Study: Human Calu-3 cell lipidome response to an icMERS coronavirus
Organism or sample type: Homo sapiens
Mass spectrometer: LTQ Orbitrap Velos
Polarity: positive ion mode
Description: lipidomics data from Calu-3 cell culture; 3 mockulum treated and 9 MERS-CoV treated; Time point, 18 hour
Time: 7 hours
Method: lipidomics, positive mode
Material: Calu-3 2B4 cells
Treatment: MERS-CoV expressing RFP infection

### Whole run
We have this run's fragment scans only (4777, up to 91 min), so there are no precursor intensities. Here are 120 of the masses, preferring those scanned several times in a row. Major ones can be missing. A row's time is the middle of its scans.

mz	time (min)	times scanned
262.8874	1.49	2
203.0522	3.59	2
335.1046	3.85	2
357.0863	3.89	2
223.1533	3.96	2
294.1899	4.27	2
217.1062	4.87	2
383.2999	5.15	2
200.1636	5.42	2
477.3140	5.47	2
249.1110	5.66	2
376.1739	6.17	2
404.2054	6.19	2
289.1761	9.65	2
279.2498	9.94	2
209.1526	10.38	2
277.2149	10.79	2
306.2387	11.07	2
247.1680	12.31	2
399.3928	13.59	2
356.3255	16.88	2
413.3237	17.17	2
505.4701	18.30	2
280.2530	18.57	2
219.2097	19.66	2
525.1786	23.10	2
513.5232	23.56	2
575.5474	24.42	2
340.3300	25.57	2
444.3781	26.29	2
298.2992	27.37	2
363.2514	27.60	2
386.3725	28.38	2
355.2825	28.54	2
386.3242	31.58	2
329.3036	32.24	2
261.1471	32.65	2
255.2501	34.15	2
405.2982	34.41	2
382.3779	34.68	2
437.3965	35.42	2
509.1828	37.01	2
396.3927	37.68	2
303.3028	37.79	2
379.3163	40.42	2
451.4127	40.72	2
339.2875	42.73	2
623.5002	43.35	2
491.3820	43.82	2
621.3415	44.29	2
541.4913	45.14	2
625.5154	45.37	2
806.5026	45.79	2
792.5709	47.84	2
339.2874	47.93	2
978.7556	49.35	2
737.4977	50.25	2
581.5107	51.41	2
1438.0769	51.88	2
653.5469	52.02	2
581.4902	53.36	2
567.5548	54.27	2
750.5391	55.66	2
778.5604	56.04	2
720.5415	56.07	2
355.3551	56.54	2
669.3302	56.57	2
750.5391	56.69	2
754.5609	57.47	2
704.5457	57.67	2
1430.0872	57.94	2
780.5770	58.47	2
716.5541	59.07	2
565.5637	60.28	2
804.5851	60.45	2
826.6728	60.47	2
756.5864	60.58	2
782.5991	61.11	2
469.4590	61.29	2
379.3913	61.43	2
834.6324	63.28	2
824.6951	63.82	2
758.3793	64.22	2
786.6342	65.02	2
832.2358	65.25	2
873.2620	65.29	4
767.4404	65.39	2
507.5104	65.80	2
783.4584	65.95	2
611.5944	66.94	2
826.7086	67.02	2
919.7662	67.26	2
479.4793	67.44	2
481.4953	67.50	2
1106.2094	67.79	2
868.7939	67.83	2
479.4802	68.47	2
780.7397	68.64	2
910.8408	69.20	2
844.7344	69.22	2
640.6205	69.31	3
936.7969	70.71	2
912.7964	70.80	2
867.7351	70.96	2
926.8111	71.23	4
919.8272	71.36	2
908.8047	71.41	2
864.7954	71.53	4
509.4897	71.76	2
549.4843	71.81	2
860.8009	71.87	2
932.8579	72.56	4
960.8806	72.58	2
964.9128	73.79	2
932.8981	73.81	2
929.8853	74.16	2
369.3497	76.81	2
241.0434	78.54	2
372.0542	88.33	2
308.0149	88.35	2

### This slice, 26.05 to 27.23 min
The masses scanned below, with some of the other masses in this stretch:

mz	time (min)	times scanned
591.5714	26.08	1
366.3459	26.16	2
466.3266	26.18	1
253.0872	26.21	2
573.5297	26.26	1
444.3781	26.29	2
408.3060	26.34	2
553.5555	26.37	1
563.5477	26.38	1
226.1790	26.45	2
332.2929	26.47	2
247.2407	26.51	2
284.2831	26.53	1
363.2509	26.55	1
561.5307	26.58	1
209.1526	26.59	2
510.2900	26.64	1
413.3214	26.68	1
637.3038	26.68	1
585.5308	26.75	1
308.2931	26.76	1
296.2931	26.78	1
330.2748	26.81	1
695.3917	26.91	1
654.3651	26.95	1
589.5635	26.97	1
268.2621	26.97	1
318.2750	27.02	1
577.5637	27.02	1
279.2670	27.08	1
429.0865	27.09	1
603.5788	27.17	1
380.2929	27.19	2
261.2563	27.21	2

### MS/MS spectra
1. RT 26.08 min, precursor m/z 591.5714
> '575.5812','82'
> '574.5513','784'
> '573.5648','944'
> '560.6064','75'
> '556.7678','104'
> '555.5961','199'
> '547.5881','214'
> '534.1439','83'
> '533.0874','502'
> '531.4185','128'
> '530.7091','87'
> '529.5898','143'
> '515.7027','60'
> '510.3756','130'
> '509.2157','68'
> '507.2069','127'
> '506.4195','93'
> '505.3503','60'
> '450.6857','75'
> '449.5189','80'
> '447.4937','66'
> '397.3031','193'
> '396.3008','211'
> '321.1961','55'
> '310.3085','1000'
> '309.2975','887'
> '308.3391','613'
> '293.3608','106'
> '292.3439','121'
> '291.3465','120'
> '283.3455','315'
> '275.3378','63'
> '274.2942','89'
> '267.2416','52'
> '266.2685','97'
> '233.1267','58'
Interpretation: Losses from the precursor: H2O to 573.5648, HCl to 555.5961.

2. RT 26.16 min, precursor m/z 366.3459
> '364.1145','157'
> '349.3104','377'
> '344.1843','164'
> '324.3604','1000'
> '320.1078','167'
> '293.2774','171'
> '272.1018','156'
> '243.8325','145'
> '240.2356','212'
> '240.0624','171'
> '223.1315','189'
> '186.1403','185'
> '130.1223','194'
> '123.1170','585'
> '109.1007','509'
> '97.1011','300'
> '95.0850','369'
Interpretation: By mass alone: 130.1223 C7H16NO+, 123.1170 C9H15+, 109.1007 C8H13+, 97.1011 C7H13+, 95.0850 C7H11+.

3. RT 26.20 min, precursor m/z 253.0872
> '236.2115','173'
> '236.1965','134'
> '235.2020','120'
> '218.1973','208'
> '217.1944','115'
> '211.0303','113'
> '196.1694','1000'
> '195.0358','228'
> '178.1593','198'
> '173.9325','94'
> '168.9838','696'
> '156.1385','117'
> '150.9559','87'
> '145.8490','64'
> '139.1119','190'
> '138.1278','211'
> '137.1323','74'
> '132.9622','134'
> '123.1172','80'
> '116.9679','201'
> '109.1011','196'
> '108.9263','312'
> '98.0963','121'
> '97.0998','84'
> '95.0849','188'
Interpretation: By mass alone: 98.0963 C6H12N+, 95.0849 C7H11+.

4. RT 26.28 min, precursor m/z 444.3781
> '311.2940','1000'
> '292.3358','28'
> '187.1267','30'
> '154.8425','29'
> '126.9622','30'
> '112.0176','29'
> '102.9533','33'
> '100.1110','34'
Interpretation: Ranked ion formulas (unconfirmed): C24H50N3O4+, score 0.13.

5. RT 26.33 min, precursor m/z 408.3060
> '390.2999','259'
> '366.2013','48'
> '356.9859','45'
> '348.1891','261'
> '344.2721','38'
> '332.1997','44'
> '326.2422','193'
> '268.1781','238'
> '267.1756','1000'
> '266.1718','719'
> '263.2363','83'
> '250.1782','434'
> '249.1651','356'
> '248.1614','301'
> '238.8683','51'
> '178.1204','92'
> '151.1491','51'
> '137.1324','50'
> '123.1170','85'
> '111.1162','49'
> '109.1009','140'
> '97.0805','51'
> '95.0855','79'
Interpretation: By mass alone: 137.1324 C10H17+, 123.1170 C9H15+, 109.1009 C8H13+, 95.0855 C7H11+.

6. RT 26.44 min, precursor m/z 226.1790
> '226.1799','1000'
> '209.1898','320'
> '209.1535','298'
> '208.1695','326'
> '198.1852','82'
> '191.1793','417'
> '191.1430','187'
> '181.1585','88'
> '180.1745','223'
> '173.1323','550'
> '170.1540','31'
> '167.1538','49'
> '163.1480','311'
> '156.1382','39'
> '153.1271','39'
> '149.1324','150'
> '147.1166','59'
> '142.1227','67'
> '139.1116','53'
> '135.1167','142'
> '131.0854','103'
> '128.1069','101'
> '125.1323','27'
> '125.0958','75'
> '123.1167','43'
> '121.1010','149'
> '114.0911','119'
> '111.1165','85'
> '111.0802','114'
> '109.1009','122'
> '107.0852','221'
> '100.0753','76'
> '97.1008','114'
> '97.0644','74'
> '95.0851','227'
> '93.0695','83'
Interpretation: Losses from the precursor: NH3 to 209.1535, H2O to 208.1695, H2O + NH3 to 191.1430, CH2O2 to 180.1745. Composition C13H24NO2+; not identified further. This scan alone may not settle the call.

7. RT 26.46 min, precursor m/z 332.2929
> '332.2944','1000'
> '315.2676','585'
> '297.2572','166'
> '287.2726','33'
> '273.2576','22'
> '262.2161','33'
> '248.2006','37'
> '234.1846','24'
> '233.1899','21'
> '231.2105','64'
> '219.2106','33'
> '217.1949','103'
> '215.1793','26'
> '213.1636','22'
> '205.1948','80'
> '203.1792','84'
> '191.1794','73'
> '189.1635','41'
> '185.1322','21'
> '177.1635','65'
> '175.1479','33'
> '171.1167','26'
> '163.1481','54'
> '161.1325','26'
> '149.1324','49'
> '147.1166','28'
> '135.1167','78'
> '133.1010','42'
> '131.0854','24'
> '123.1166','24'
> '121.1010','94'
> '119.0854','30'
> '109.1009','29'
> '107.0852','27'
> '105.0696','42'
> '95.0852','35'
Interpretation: Composition C22H38NO+; not identified further. Class: Fatty Acyls.

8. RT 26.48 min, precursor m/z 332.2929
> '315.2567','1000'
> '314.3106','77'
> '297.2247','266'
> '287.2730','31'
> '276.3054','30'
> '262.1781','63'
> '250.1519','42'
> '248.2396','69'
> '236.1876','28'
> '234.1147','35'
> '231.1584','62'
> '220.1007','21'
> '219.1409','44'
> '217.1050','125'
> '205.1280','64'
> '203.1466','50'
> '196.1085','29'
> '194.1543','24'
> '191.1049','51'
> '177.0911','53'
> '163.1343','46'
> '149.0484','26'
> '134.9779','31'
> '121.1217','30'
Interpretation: Ion formula probably C22H38NO+.

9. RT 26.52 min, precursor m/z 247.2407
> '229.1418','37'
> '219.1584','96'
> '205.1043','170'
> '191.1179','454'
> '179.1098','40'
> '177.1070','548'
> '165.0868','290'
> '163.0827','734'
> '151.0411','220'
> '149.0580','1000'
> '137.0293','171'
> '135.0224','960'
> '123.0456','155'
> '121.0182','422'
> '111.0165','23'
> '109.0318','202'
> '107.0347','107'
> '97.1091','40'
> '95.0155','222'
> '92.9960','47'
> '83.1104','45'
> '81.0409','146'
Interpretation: Composition C18H31+; not identified further. This scan alone may not settle the call. Much of the strong signal is not assigned to this ion.

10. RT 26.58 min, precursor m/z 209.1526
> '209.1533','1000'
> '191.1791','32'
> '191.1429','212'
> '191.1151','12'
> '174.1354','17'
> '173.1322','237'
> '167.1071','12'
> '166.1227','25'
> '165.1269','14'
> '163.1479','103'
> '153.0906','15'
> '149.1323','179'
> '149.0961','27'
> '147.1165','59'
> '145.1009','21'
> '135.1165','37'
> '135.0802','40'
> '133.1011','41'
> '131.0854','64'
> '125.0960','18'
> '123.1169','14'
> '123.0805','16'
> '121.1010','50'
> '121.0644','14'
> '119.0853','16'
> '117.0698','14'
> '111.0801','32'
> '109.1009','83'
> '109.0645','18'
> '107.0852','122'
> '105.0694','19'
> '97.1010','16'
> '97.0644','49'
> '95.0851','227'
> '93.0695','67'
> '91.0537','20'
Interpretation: Composition C13H21O2+; not identified further.

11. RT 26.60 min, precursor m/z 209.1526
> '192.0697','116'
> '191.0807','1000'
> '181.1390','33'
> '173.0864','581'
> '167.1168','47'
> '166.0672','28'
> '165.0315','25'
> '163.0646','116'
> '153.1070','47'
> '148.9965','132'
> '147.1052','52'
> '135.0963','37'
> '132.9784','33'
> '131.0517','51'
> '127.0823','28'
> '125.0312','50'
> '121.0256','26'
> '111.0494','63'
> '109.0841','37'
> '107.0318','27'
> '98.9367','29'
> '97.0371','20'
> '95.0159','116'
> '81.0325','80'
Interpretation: Composition C13H21O2+; not identified further. This scan alone may not settle the call. Much of the strong signal is not assigned to this ion.

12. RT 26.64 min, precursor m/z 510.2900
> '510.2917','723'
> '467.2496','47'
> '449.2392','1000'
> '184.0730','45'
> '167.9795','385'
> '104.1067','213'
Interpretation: By mass alone: 104.1067 C5H14NO+. Possible markers: 104.1067 (choline).

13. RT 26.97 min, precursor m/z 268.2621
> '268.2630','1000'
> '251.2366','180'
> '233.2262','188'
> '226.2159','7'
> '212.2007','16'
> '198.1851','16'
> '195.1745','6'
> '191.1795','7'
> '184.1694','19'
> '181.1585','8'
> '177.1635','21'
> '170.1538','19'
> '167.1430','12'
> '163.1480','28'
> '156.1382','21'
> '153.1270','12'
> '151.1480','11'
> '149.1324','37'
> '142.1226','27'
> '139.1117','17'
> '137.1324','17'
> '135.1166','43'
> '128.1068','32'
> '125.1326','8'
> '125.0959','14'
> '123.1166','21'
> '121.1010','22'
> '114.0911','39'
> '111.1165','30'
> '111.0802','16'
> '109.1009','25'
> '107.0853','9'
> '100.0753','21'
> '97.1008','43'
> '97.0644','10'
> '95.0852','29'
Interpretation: Losses from the precursor: NH3 to 251.2366, H2O + NH3 to 233.2262. A weak lead: FA 17:1 amide, C17H33NO, [M+H]+.

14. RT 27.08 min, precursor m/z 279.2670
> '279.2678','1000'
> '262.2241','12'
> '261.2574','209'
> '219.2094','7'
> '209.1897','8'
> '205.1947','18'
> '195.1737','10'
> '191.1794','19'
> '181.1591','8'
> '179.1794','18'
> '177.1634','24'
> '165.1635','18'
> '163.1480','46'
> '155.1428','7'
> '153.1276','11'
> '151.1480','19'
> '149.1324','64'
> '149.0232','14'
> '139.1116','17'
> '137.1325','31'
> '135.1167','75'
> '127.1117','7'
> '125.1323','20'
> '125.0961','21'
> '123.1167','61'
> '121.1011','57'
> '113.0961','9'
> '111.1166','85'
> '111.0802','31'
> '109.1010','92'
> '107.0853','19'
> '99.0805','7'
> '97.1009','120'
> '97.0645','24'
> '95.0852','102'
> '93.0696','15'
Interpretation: Composition C19H35O+; not identified further. Class: Fatty Acyls.

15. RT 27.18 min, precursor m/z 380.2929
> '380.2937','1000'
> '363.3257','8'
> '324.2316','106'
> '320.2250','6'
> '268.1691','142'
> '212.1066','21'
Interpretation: Likely formula C26H37NO ([M+H]+, ion C26H38NO+).
Ranked candidates for C26H37NO [M+H]+: 2-phenyl-N-(2,4,6-tritert-butylphenyl)acetamide, CC(C)(C)c1cc(C(C)(C)C)c(NC(=O)Cc2ccccc2)c(C(C)(C)C)c1, p=0.22; Cc1ccc(C(=O)Nc2c(C(C)(C)C)cc(C(C)(C)C)cc2C(C)(C)C)cc1 (in silico), p=0.04; none of these, p=0.74

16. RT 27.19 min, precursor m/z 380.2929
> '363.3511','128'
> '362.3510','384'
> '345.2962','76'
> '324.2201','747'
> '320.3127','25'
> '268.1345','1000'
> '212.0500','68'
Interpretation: Composition C26H38NO+; not identified further. This scan alone may not settle the call. Much of the strong signal is not assigned to this ion.

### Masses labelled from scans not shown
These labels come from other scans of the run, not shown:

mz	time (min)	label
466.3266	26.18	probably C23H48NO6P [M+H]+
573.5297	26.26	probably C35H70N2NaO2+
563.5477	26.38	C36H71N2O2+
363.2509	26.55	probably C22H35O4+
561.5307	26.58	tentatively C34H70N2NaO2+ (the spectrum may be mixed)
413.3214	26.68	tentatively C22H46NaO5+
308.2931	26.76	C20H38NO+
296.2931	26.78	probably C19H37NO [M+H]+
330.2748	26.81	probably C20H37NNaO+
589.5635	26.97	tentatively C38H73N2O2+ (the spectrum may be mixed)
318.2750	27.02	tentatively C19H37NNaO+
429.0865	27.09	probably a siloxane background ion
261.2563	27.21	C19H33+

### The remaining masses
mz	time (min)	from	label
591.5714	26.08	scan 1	no label
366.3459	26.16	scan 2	no label
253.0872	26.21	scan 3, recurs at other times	no label (perhaps background, or a peak's tail)
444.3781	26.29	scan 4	no label
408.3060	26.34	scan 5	no label
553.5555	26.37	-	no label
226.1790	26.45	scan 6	probably C13H24NO2+
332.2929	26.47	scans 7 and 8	C22H38NO+
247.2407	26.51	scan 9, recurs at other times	probably C18H31+ (the spectrum may be mixed) (perhaps background, or a peak's tail)
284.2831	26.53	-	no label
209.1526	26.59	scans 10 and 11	C13H21O2+
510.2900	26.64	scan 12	no label
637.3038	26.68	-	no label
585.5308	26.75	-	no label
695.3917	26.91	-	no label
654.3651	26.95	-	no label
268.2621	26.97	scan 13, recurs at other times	tentatively FA 17:1 amide, C17H33NO [M+H]+, usually a lab contaminant (perhaps background, or a peak's tail)
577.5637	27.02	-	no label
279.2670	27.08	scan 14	C19H35O+
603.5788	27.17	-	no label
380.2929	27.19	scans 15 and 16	probably C26H37NO [M+H]+